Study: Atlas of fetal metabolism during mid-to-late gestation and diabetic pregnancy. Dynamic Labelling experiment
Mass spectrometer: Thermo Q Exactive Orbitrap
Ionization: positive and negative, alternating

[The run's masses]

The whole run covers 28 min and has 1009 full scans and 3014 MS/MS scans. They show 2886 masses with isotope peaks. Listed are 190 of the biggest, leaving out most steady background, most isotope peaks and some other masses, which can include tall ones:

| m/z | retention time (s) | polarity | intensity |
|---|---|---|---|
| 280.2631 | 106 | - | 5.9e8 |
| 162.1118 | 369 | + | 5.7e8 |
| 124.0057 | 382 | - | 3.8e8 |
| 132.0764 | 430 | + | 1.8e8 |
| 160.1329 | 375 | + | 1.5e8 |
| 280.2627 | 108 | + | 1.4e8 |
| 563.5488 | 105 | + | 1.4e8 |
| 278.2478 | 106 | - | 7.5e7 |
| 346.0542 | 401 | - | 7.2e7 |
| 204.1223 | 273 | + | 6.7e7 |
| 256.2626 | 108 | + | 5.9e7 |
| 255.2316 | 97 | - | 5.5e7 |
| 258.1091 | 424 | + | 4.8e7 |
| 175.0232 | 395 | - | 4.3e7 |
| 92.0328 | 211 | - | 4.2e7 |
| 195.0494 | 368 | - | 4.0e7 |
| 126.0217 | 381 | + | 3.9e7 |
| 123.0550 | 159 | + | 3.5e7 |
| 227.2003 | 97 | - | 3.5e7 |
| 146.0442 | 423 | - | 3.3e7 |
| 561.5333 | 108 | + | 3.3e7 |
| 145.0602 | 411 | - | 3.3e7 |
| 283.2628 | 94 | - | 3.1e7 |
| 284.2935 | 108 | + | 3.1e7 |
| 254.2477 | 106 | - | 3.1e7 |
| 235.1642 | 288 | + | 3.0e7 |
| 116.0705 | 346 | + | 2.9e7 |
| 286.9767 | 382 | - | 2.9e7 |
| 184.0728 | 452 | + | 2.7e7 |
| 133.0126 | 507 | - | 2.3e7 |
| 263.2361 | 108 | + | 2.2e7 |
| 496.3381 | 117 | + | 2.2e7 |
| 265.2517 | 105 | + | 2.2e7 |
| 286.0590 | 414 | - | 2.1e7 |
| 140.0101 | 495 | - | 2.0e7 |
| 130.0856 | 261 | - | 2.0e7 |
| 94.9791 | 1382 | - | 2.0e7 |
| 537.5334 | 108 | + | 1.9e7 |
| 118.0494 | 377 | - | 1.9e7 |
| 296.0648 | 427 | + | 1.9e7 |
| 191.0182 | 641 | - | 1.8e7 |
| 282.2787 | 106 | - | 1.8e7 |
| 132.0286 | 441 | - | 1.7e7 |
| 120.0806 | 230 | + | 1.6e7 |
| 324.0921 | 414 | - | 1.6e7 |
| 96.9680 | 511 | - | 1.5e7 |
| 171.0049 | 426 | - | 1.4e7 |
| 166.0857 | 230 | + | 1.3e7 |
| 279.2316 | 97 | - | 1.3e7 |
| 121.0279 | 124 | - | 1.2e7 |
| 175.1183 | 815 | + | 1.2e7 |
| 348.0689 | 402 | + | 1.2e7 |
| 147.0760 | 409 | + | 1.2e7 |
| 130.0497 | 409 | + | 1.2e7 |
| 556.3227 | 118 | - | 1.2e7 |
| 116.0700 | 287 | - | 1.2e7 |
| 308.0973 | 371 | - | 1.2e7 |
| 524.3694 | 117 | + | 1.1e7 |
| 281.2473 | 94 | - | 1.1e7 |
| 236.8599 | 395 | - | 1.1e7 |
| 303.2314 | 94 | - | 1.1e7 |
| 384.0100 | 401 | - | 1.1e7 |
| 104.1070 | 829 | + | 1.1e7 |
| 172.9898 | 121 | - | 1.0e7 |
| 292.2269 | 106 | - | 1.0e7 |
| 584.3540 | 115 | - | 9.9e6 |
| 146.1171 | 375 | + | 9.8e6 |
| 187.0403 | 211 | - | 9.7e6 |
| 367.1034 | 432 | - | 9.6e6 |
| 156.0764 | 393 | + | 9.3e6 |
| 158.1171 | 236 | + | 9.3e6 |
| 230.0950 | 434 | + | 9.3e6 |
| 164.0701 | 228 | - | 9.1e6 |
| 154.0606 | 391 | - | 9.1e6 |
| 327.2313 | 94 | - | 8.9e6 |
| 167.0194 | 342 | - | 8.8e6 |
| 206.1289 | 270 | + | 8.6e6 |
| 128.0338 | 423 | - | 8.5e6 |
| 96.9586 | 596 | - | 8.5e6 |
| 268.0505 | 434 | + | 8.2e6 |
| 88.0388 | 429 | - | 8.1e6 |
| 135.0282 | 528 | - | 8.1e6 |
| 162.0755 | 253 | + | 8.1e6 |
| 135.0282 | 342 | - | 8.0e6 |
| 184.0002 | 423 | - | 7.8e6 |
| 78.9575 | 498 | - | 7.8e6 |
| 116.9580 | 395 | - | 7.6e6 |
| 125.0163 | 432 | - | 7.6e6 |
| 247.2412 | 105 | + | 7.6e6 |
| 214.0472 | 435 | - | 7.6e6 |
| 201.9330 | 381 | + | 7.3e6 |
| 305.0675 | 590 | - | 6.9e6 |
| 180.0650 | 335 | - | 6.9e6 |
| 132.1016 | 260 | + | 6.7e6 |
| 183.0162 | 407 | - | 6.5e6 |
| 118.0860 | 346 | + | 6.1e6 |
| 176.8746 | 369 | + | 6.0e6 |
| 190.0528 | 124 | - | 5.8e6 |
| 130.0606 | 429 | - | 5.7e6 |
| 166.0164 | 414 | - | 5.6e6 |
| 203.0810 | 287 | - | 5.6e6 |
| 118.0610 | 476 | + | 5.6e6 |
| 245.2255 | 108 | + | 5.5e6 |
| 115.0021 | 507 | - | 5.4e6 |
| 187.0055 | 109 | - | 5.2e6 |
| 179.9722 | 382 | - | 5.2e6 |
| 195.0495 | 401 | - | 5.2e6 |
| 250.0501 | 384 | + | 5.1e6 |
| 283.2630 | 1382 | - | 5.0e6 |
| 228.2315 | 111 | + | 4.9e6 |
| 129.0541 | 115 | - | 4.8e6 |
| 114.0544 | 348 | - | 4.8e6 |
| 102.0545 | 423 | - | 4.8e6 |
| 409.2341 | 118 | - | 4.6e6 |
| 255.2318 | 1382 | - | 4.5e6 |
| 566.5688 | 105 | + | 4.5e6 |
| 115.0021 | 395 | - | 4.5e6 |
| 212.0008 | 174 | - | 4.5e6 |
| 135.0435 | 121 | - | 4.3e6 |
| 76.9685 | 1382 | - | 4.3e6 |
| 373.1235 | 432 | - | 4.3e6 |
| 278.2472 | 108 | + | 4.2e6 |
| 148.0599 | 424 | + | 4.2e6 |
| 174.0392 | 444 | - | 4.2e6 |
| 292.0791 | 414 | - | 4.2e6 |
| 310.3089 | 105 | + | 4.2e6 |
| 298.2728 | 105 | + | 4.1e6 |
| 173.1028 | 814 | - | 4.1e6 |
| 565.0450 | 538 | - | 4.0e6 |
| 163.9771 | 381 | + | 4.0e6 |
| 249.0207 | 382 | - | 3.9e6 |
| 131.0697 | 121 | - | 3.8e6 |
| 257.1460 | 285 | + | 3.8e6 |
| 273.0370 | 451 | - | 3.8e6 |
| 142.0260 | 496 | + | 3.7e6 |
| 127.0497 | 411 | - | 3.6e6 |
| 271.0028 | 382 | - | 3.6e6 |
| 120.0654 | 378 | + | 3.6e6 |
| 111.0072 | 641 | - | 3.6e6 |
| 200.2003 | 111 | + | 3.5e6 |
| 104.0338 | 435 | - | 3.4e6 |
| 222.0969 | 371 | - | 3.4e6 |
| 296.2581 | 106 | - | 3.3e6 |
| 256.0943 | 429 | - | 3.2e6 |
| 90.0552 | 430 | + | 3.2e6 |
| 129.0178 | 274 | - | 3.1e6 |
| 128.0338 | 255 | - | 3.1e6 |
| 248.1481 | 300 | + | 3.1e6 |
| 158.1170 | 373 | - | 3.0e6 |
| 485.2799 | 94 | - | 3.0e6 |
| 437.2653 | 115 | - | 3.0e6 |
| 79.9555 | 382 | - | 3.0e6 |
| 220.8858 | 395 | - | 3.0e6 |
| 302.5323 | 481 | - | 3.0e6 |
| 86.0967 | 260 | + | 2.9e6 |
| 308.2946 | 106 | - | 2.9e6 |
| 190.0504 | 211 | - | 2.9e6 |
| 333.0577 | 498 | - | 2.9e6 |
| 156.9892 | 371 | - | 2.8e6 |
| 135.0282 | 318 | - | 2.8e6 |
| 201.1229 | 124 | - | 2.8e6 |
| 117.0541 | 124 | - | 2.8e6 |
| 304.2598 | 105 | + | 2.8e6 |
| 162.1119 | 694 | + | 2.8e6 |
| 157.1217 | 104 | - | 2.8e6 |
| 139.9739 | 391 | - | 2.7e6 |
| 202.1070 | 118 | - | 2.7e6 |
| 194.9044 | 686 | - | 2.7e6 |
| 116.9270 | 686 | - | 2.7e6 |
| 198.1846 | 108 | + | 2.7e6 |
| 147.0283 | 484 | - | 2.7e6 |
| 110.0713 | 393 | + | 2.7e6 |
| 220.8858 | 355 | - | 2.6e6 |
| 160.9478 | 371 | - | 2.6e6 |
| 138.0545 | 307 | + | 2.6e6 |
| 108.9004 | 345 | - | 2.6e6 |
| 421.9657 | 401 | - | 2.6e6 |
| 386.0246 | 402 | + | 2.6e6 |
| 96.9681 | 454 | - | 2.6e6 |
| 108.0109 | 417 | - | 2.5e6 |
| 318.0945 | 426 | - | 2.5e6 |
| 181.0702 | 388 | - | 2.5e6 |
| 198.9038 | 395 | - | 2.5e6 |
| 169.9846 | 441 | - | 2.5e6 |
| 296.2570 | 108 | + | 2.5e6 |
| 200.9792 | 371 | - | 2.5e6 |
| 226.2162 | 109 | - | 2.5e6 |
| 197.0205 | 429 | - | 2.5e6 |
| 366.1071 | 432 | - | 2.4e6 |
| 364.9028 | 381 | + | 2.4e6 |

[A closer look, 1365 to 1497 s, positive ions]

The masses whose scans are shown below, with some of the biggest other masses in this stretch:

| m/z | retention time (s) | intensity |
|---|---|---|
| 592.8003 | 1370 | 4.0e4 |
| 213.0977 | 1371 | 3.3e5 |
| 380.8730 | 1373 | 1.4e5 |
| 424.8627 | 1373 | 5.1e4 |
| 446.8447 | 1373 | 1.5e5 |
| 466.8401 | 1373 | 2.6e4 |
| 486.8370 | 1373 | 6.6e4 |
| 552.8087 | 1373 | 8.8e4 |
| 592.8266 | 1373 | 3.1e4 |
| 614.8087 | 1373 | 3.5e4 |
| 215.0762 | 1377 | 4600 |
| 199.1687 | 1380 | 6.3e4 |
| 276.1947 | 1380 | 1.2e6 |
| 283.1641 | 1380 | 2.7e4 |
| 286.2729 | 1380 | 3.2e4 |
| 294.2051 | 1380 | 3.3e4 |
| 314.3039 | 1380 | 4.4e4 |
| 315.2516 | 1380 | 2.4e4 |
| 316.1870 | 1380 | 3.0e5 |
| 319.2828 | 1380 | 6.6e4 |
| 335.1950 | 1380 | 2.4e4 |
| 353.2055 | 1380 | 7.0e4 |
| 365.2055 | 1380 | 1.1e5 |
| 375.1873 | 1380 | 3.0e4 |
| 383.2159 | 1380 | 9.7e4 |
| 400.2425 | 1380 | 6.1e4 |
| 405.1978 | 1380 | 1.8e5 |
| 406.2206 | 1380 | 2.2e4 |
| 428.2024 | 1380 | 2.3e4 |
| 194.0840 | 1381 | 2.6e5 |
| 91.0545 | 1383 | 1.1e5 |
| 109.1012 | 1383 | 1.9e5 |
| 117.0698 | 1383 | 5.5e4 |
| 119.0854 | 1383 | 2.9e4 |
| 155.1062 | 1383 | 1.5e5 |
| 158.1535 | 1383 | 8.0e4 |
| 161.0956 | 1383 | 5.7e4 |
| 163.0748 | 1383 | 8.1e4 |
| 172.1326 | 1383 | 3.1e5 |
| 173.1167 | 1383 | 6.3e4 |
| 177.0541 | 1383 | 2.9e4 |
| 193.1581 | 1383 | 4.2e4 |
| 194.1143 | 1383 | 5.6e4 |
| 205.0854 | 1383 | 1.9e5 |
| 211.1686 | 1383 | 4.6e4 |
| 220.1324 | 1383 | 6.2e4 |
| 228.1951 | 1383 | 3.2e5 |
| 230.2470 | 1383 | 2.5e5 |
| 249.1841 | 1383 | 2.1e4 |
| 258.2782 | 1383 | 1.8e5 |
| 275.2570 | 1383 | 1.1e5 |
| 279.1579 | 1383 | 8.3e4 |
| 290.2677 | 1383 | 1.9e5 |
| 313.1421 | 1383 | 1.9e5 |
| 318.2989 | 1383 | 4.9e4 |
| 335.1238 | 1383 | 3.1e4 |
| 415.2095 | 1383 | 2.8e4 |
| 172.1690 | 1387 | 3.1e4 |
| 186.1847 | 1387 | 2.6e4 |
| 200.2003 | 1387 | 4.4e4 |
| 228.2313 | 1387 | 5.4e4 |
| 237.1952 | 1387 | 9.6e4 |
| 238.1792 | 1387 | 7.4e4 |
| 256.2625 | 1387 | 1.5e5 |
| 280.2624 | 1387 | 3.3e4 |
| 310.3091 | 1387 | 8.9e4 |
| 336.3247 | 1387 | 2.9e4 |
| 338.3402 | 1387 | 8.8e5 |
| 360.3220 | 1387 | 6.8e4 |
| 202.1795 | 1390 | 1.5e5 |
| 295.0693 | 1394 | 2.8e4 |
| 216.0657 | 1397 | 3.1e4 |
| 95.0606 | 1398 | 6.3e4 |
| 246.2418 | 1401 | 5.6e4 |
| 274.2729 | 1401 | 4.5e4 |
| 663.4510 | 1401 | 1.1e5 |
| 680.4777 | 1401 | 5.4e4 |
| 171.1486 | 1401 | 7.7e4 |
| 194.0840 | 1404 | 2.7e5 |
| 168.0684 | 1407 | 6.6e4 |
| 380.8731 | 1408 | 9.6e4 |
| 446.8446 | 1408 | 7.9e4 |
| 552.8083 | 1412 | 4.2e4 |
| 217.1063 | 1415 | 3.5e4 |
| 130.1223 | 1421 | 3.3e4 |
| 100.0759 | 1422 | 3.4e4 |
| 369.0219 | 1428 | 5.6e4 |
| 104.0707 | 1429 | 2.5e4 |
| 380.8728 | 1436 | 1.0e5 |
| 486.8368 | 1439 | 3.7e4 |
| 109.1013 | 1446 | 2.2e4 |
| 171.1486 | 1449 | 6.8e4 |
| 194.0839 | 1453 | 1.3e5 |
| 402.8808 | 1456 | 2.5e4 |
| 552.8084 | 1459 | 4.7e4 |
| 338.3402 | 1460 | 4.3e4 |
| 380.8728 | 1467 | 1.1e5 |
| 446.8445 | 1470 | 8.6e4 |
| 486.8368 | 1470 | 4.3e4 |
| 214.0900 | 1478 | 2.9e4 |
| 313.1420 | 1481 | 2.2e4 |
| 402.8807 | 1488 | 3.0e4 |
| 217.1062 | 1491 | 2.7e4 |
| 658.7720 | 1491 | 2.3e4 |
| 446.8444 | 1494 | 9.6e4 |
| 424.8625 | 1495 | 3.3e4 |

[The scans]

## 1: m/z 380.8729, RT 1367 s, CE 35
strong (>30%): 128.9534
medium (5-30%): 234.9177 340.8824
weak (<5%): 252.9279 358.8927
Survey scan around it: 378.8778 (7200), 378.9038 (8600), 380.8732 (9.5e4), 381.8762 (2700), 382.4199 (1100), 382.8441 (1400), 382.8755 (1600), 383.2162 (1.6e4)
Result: Reads as inorganic or metal-containing ion.

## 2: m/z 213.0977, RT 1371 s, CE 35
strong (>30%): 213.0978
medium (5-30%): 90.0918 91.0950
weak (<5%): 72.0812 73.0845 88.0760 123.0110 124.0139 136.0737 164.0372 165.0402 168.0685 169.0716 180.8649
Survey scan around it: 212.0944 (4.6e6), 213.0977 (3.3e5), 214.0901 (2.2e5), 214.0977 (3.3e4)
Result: Ion formula C7H18NO4S+; adduct and structure open. The selected precursor is its M+1 isotope peak.

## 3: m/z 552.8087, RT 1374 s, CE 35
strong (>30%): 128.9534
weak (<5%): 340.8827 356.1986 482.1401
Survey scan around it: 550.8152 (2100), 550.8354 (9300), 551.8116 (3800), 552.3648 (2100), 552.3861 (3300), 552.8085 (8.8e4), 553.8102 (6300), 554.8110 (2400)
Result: Reads as inorganic or metal-containing ion.

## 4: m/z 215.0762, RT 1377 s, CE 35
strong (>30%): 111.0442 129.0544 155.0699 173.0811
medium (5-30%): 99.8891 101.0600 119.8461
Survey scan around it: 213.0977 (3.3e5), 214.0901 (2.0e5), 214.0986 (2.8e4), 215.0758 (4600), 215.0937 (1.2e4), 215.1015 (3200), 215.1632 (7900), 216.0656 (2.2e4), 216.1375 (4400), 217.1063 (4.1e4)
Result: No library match. Formula: undetermined. The spectrum may be mixed.

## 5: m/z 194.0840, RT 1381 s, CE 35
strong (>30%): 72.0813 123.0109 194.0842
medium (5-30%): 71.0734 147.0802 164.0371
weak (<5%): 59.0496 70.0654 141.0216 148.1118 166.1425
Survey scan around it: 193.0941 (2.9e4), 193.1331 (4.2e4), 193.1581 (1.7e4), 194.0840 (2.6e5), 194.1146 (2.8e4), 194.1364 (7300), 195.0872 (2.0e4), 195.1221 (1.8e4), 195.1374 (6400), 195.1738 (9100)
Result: Ion formula probably C7H16NO3S+.
Peak assignments: 194.0842 = precursor | 164.0371 = C5H10NO3S+ loss of C2H6 | 123.0109 = C3H7O3S+ loss of C4H9N | 72.0813 = C4H10N+

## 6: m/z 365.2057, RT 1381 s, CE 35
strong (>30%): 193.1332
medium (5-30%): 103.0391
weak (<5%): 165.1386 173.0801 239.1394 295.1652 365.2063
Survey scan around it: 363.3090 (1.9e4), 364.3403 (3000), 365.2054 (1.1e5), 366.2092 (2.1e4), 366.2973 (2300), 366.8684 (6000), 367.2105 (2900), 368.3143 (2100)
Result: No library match. Ranked ion formulas (unconfirmed): C19H29N2O5+, score 0.82. The first would be C19H28N2O5 as [M+H]+. Assuming C19H29N2O5+: peaks explained: 239.1394 C12H19N2O3+, 193.1332 C11H17N2O+, 165.1386 C10H17N2+, 103.0391 C4H7O3+.

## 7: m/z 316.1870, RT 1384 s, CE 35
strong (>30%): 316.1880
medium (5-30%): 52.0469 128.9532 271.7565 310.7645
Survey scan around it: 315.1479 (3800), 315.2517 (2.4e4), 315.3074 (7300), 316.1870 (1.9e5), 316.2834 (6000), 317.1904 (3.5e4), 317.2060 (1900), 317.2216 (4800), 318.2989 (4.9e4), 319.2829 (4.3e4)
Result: Ion formula probably C17H27NNaO3+. This scan alone may not settle the call.

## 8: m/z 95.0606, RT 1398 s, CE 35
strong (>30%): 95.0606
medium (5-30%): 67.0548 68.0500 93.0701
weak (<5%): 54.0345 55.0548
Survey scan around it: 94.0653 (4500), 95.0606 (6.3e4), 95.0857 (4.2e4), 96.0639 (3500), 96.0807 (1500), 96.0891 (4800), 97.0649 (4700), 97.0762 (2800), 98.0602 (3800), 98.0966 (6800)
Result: Ion C5H7N2+, likely [M+H]+ of C5H6N2; structure open.

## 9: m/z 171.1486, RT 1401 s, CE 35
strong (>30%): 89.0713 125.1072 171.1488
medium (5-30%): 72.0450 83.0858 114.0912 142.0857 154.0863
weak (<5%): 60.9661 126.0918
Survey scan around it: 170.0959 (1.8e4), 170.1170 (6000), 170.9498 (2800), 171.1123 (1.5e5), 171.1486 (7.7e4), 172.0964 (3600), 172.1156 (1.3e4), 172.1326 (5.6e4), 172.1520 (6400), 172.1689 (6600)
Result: Ion C9H19N2O+, likely [M+H]+ of C9H18N2O; structure open. The spectrum may be mixed.
Peak assignments: 171.1488 = precursor | 126.0918 = C7H12NO+ loss of C2H7N | 125.1072 = C7H13N2+ loss of C2H6O | 114.0912 = C6H12NO+ loss of C3H7N | 89.0713 = C3H9N2O+ loss of C6H10 | 83.0858 = C6H11+ loss of C3H8N2O | 72.0450 = C3H6NO+ loss of C6H13N

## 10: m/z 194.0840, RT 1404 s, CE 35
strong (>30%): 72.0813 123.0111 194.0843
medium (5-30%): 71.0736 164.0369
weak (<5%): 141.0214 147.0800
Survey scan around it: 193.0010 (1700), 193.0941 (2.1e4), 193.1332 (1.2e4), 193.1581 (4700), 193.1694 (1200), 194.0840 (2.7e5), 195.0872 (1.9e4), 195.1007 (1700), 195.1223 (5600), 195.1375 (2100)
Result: Ion formula probably C7H16NO3S+.
Peak assignments: 194.0843 = precursor | 164.0369 = C5H10NO3S+ loss of C2H6 | 123.0111 = C3H7O3S+ loss of C4H9N | 72.0813 = C4H10N+

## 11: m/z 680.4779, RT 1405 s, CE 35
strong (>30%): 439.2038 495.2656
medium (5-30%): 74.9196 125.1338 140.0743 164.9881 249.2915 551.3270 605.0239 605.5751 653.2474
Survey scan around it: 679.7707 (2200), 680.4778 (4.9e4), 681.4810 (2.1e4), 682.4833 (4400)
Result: [M+NH4]+ of C42H63O4P; a weak lead is Tris(2,4-di-tert-butylphenyl)phosphate, CC(C)(C)c1ccc(OP(=O)(Oc2ccc(C(C)(C)C)cc2C(C)(C)C)Oc2ccc(C(C)(C)C)cc2C(C)(C)C)c(C(C)(C)C)c1 or something close to it.
Peak assignments: 551.3270 = C34H48O4P+ | 495.2656 = C30H40O4P+ | 439.2038 = C26H32O4P+
Possible structures for C42H63O4P [M+NH4]+ (probability): 0.43 Tris(2,4-di-tert-butylphenyl)phosphate, CC(C)(C)c1ccc(OP(=O)(Oc2ccc(C(C)(C)C)cc2C(C)(C)C)Oc2ccc(C(C)(C)C)cc2C(C)(C)C)c(C(C)(C)C)c1 | 0.03 tris(3,5-ditert-butylphenyl) phosphate, CC(C)(C)c1cc(OP(=O)(Oc2cc(C(C)(C)C)cc(C(C)(C)C)c2)Oc2cc(C(C)(C)C)cc(C(C)(C)C)c2)cc(C(C)(C)C)c1 | 0.54 other

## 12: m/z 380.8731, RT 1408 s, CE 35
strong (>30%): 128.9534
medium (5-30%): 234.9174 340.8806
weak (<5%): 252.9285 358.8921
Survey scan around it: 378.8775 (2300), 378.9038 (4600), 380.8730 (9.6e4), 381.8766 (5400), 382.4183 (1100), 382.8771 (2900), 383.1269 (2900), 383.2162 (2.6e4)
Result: Reads as inorganic or metal-containing ion.

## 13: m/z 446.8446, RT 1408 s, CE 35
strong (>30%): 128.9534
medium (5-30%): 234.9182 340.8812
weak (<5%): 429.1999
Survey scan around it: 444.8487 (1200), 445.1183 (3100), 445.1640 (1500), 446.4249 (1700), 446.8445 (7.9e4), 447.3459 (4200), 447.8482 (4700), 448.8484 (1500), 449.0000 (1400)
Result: Reads as inorganic or metal-containing ion.

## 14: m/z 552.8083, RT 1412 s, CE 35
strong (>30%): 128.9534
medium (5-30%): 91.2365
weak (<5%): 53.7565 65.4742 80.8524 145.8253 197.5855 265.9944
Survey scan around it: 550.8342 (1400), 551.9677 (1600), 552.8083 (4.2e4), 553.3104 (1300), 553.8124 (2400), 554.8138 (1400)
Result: Reads as inorganic or metal-containing ion. This scan alone may not settle the call.

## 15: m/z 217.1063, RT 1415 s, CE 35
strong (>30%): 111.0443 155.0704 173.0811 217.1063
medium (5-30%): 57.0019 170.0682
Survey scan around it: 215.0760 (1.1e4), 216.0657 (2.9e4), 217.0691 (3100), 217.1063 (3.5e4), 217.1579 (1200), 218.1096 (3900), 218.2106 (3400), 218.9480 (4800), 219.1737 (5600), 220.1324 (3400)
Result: Ion formula probably C10H17O5+.
Peak assignments: 217.1063 = precursor | 173.0811 = C8H13O4+ loss of C2H4O | 155.0704 = C8H11O3+ loss of C2H6O2 | 111.0443 = C6H7O2+

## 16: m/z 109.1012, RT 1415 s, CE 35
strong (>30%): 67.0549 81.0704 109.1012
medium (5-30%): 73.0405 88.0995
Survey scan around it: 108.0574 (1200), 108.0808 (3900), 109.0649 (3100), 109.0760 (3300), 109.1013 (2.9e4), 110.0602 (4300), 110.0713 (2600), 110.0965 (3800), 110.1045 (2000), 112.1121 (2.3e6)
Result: Ion formula C8H13+; adduct and structure open. This scan alone may not settle the call.
Peak assignments: 109.1012 = precursor | 81.0704 = C6H9+ loss of C2H4 | 67.0549 = C5H7+ loss of C3H6

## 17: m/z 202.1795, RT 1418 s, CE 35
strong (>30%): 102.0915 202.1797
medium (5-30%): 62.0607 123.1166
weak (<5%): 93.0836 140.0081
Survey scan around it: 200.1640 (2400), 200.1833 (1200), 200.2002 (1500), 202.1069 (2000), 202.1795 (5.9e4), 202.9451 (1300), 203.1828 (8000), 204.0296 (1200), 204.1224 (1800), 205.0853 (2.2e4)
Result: Tentatively 4-Hydroxy-1-(2-hydroxyethyl)-2,2,6,6-tetramethylpiperidine, CC1(C)CC(O)CC(C)(C)N1CCO (C11H23NO2, [M+H]+). Likely class: Piperidines.
Peak assignments: 202.1797 = precursor | 123.1166 = C9H15+ | 102.0915 = C5H12NO+ | 62.0607 = C2H8NO+
Possible structures for C11H23NO2 [M+H]+ (probability): 0.52 4-Hydroxy-1-(2-hydroxyethyl)-2,2,6,6-tetramethylpiperidine, CC1(C)CC(O)CC(C)(C)N1CCO | 0.04 1-(2-hydroxyethyl)-2,2,5,6-tetramethylpiperidin-4-ol, CC1C(O)CC(C)(C)N(CCO)C1C | 0.04 1-(2-hydroxyethyl)-2,2,5,5-tetramethylpiperidin-4-ol, CC1(C)CN(CCO)C(C)(C)CC1O | 0.40 other

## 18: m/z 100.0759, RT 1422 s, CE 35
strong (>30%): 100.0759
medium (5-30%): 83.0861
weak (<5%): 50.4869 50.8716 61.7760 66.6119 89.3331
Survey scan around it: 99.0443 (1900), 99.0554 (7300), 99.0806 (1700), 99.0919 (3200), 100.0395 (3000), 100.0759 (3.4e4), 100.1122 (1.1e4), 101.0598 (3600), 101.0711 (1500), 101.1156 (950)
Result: Ion formula probably C5H10NO+. Possibly formed in the source.

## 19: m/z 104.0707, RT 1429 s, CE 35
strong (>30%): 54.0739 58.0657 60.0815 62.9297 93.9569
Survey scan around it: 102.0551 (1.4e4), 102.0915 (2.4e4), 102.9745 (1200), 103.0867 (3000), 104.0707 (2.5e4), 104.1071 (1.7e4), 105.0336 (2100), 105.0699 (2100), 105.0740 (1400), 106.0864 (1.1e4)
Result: Ion formula probably C4H10NO2+.

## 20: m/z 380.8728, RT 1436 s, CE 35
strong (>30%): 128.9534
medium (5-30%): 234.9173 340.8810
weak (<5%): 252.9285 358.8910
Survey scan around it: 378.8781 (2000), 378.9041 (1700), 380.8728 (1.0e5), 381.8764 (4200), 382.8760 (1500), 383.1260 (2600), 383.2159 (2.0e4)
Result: Reads as inorganic or metal-containing ion.

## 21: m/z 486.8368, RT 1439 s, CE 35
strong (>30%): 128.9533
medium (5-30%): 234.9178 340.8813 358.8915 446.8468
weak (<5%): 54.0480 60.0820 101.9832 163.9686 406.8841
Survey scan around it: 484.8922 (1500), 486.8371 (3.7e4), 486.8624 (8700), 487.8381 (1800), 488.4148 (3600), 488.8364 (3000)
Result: Reads as inorganic or metal-containing ion.

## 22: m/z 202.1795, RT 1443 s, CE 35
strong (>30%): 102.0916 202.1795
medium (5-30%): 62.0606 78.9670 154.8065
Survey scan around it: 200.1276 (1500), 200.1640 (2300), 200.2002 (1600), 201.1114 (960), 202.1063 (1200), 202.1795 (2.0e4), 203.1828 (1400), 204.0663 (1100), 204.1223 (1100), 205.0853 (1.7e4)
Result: [M+H]+ of C11H23NO2, probably 4-Hydroxy-1-(2-hydroxyethyl)-2,2,6,6-tetramethylpiperidine, CC1(C)CC(O)CC(C)(C)N1CCO.
Peak assignments: 202.1795 = precursor | 102.0916 = C5H12NO+ | 62.0606 = C2H8NO+
Possible structures for C11H23NO2 [M+H]+ (probability): 0.77 4-Hydroxy-1-(2-hydroxyethyl)-2,2,6,6-tetramethylpiperidine, CC1(C)CC(O)CC(C)(C)N1CCO | 0.03 1-(methoxymethyl)-2,2,6,6-tetramethylpiperidin-4-ol, COCN1C(C)(C)CC(O)CC1(C)C | 0.20 other

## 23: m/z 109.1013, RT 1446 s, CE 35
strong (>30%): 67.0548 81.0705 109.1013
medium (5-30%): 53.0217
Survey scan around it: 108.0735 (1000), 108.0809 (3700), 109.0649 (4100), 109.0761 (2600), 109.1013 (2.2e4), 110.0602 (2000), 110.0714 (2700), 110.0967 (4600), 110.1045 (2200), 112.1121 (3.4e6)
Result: Ion formula C8H13+; adduct and structure open. This scan alone may not settle the call.
Peak assignments: 109.1013 = precursor | 81.0705 = C6H9+ loss of C2H4 | 67.0548 = C5H7+ loss of C3H6

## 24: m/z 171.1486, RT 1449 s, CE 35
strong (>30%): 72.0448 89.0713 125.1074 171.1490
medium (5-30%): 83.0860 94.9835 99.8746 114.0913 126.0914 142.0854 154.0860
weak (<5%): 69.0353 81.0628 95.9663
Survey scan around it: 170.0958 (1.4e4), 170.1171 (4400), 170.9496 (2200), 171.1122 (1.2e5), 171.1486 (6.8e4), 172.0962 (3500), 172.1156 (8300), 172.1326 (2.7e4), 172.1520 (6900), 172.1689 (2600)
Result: Ion C9H19N2O+, likely [M+H]+ of C9H18N2O; structure open. The spectrum may be mixed.
Peak assignments: 171.1490 = precursor | 126.0914 = C7H12NO+ loss of C2H7N | 125.1074 = C7H13N2+ loss of C2H6O | 114.0913 = C6H12NO+ loss of C3H7N | 89.0713 = C3H9N2O+ loss of C6H10 | 83.0860 = C6H11+ loss of C3H8N2O | 72.0448 = C3H6NO+ loss of C6H13N

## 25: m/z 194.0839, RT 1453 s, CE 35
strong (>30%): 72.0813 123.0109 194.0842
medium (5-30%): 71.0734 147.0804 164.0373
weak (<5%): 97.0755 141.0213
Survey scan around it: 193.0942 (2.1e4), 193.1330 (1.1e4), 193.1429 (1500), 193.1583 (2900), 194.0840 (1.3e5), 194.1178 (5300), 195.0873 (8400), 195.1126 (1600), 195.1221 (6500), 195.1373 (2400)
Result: Ion formula probably C7H16NO3S+.
Peak assignments: 194.0842 = precursor | 164.0373 = C5H10NO3S+ loss of C2H6 | 123.0109 = C3H7O3S+ loss of C4H9N | 72.0813 = C4H10N+

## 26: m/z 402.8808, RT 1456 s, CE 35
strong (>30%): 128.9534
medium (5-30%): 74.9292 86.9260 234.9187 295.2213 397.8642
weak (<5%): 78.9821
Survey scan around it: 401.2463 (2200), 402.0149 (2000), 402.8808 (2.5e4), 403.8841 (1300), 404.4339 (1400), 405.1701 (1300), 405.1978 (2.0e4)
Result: Reads as inorganic or metal-containing ion.

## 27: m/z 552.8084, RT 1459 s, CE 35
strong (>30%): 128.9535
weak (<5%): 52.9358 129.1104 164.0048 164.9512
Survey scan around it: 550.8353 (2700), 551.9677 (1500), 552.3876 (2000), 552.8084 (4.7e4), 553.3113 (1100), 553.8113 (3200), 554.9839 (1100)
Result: Reads as inorganic or metal-containing ion.

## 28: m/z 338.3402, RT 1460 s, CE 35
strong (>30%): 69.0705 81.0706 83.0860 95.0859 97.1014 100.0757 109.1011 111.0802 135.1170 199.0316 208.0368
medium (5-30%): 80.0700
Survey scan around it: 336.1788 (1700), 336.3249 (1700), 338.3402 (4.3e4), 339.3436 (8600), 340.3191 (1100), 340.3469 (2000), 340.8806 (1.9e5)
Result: Ion C22H44NO+, likely [M+H]+ of C22H43NO; structure open.
Peak assignments: 135.1170 = C10H15+ | 111.0802 = C7H11O+ | 109.1011 = C8H13+ | 100.0757 = C5H10NO+ | 97.1014 = C7H13+ | 95.0859 = C7H11+ | 83.0860 = C6H11+ | 81.0706 = C6H9+ | 69.0705 = C5H9+

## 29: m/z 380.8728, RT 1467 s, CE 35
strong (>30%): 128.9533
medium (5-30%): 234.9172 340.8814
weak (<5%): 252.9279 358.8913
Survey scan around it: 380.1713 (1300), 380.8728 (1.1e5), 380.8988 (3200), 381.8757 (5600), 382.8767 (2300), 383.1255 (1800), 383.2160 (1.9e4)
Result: Reads as inorganic or metal-containing ion.

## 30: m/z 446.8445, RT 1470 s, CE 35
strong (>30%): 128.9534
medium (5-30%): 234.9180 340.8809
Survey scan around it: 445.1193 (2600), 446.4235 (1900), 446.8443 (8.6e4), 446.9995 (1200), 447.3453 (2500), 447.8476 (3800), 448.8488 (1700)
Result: Reads as inorganic or metal-containing ion.

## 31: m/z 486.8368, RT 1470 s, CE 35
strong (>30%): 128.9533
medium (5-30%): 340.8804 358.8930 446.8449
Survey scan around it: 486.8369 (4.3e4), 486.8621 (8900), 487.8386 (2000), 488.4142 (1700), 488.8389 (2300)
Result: Reads as inorganic or metal-containing ion.

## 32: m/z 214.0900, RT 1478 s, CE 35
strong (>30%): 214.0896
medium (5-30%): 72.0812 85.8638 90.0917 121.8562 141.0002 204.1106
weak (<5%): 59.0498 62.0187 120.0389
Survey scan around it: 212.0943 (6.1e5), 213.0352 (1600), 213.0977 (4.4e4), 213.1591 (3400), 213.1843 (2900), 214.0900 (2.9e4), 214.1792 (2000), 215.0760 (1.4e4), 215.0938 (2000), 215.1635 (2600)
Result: Ion formula probably C7H18NO4S+. The selected precursor is its M+2 isotope peak.

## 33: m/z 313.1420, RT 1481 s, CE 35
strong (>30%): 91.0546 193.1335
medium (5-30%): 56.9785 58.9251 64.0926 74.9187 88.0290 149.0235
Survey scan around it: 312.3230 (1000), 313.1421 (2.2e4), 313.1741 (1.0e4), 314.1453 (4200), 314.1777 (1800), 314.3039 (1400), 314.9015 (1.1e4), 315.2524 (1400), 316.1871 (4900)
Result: [M+H]+ of C19H20O4; a weak lead is Benzyl butyl phthalate, CCCCOC(=O)c1ccccc1C(=O)OCc1ccccc1 or something close to it. Likely class: Benzene and substituted derivatives. This scan alone may not settle the call.
Peak assignments: 149.0235 = C8H5O3+ | 91.0546 = C7H7+

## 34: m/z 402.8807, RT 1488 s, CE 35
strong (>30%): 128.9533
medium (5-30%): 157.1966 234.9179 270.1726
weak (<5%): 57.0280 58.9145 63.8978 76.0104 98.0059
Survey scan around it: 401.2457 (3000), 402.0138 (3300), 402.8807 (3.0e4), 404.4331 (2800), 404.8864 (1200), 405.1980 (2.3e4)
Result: Reads as inorganic or metal-containing ion.

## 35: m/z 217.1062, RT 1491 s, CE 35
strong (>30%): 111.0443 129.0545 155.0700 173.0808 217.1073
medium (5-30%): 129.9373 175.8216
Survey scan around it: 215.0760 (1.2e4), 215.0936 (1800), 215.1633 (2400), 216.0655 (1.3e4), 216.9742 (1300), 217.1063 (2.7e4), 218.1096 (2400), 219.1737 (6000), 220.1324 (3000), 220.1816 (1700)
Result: Tentatively Lactone G (AA-DEG), O=C1CCCCC(=O)OCCOCCO1 (C10H16O5, [M+H]+). This scan alone may not settle the call.
Peak assignments: 217.1073 = precursor | 173.0808 = C8H13O4+ loss of C2H4O | 155.0700 = C8H11O3+ loss of C2H6O2 | 129.0545 = C6H9O3+ loss of C4H8O2 | 111.0443 = C6H7O2+
Possible structures for C10H16O5 [M+H]+ (probability): 0.58 Lactone G (AA-DEG), O=C1CCCCC(=O)OCCOCCO1 | 0.42 other

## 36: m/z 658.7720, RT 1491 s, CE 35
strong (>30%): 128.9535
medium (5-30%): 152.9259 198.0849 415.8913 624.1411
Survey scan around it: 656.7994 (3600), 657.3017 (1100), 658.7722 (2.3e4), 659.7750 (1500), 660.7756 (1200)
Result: Reads as inorganic or metal-containing ion.

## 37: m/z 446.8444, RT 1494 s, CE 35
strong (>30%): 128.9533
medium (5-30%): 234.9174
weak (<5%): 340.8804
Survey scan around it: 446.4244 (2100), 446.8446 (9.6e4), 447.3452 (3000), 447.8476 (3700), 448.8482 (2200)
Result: Reads as inorganic or metal-containing ion.

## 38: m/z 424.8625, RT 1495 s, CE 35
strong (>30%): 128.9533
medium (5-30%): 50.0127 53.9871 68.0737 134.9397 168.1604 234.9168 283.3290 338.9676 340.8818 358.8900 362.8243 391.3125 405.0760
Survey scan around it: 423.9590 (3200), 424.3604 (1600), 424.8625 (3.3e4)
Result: Reads as inorganic or metal-containing ion.

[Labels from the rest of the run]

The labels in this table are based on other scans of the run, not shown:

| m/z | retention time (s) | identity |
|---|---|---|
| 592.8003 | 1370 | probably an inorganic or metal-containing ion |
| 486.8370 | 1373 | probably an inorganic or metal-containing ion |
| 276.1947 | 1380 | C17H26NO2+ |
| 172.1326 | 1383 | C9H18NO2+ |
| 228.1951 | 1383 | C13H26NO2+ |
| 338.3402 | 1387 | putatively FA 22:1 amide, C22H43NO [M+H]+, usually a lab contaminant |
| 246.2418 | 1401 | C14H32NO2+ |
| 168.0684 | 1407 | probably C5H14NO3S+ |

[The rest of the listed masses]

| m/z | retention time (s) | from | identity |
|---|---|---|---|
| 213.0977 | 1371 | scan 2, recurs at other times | perhaps an isotope peak of C7H18NO4S+ (perhaps background, or a peak's tail) |
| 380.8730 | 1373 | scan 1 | probably an inorganic or metal-containing ion |
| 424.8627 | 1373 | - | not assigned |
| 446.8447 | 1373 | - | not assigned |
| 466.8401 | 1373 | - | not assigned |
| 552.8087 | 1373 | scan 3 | probably an inorganic or metal-containing ion |
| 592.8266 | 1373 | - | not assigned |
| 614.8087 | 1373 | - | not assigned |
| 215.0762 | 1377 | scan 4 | not assigned |
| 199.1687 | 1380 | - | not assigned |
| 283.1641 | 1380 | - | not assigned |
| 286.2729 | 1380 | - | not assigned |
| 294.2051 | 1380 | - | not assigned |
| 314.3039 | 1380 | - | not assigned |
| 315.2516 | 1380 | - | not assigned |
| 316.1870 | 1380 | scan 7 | tentatively C17H27NNaO3+ |
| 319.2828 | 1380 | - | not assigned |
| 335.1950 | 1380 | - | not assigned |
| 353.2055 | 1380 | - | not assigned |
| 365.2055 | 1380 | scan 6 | not assigned |
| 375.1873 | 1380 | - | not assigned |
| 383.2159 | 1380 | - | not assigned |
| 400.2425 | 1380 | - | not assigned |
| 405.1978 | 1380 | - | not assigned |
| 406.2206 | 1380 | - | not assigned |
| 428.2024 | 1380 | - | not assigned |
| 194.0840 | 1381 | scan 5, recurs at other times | tentatively C7H16NO3S+ (perhaps background, or a peak's tail) |
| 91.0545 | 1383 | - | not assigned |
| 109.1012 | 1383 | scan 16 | probably C8H13+ |
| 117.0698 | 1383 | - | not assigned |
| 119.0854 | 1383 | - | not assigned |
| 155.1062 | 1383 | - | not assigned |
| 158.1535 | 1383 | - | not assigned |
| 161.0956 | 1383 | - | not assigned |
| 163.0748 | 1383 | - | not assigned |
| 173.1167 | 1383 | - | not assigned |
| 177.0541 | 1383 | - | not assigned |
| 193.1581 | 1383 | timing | probably [M+H-H2O]+ of the molecule that gives 228.1951 (C13H22O2) |
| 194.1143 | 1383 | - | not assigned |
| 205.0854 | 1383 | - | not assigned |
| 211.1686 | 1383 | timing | probably [M+H]+ of the molecule that gives 228.1951 (C13H22O2) |
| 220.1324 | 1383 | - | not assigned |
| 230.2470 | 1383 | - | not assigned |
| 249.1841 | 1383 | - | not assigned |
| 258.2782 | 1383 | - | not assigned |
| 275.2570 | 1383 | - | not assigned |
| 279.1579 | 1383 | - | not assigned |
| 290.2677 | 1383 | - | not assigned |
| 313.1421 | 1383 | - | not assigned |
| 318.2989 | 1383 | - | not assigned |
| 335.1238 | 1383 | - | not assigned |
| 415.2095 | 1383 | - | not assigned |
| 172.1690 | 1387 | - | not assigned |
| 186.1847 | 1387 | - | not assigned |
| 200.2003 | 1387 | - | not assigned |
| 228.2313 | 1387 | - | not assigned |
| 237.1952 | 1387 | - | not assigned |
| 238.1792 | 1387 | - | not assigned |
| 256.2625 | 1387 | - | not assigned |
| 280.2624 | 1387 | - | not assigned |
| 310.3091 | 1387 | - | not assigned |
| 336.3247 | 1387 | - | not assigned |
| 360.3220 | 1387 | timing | probably [M+Na]+ of the molecule that gives 338.3402 (putatively FA 22:1 amide), usually a lab contaminant |
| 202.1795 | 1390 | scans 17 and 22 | likely 4-Hydroxy-1-(2-hydroxyethyl)-2,2,6,6-tetramethylpiperidine, C11H23NO2 [M+H]+, usually a lab contaminant |
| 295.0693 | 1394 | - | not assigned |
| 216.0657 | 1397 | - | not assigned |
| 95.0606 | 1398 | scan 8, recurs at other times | probably C5H6N2 [M+H]+ (perhaps background, or a peak's tail) |
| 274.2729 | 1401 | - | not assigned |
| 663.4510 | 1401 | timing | probably [M+H]+ of the molecule that gives 680.4777 (tentatively Tris(2,4-di-tert-butylphenyl)phosphate or an isomer), usually a lab contaminant |
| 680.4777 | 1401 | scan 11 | tentatively Tris(2,4-di-tert-butylphenyl)phosphate or an isomer, C42H63O4P [M+NH4]+, usually a lab contaminant |
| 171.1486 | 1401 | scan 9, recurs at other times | probably C9H18N2O [M+H]+ (the spectrum may be mixed) (perhaps background, or a peak's tail) |
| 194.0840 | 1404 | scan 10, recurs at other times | tentatively C7H16NO3S+ (perhaps background, or a peak's tail) |
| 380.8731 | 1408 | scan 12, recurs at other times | probably an inorganic or metal-containing ion (perhaps background, or a peak's tail) |
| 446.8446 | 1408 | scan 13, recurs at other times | probably an inorganic or metal-containing ion (perhaps background, or a peak's tail) |
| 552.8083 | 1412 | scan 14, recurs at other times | probably an inorganic or metal-containing ion (perhaps background, or a peak's tail) |
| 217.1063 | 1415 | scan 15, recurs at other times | tentatively C10H17O5+ (perhaps background, or a peak's tail) |
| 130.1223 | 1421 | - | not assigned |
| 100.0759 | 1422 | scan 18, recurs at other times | tentatively C5H10NO+ (perhaps background, or a peak's tail) |
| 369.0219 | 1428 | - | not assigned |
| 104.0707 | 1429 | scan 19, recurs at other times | tentatively C4H10NO2+ (perhaps background, or a peak's tail) |
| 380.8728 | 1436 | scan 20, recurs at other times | probably an inorganic or metal-containing ion (perhaps background, or a peak's tail) |
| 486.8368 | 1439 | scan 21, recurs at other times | probably an inorganic or metal-containing ion (perhaps background, or a peak's tail) |
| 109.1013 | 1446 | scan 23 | probably C8H13+ |
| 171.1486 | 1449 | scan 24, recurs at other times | probably C9H18N2O [M+H]+ (the spectrum may be mixed) (perhaps background, or a peak's tail) |
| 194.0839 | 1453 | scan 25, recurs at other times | tentatively C7H16NO3S+ (perhaps background, or a peak's tail) |
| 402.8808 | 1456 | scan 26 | probably an inorganic or metal-containing ion |
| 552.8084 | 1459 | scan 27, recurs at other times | probably an inorganic or metal-containing ion (perhaps background, or a peak's tail) |
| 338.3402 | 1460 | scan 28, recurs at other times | probably C22H43NO [M+H]+ (perhaps background, or a peak's tail) |
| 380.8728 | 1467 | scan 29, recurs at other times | probably an inorganic or metal-containing ion (perhaps background, or a peak's tail) |
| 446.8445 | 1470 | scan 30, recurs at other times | probably an inorganic or metal-containing ion (perhaps background, or a peak's tail) |
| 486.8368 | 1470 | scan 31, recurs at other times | probably an inorganic or metal-containing ion (perhaps background, or a peak's tail) |
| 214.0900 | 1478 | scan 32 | perhaps an isotope peak of C7H18NO4S+ |
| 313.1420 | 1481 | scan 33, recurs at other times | tentatively Benzyl butyl phthalate or an isomer, C19H20O4 [M+H]+, usually a lab contaminant (perhaps background, or a peak's tail) |
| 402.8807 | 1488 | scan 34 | probably an inorganic or metal-containing ion |
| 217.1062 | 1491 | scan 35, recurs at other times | tentatively Lactone G (AA-DEG), C10H16O5 [M+H]+, usually a lab contaminant (perhaps background, or a peak's tail) |
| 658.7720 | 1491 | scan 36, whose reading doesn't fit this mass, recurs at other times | not assigned (perhaps background, or a peak's tail) |
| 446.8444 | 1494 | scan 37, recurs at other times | probably an inorganic or metal-containing ion (perhaps background, or a peak's tail) |
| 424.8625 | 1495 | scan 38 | probably an inorganic or metal-containing ion |

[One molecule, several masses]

- At 1383 s, 3 masses probably come from one molecule, C13H22O2: 228.1951 [M+NH4]+, 211.1686 [M+H]+ and 193.1581 [M+H-H2O]+.
- At 1387 s, 2 masses probably come from one molecule, putatively FA 22:1 amide (C22H43NO), usually a lab contaminant: 338.3402 [M+H]+ and 360.3220 [M+Na]+.
- At 1401 s, 2 masses probably come from one molecule, tentatively Tris(2,4-di-tert-butylphenyl)phosphate or an isomer (C42H63O4P), usually a lab contaminant: 680.4777 [M+NH4]+ and 663.4510 [M+H]+.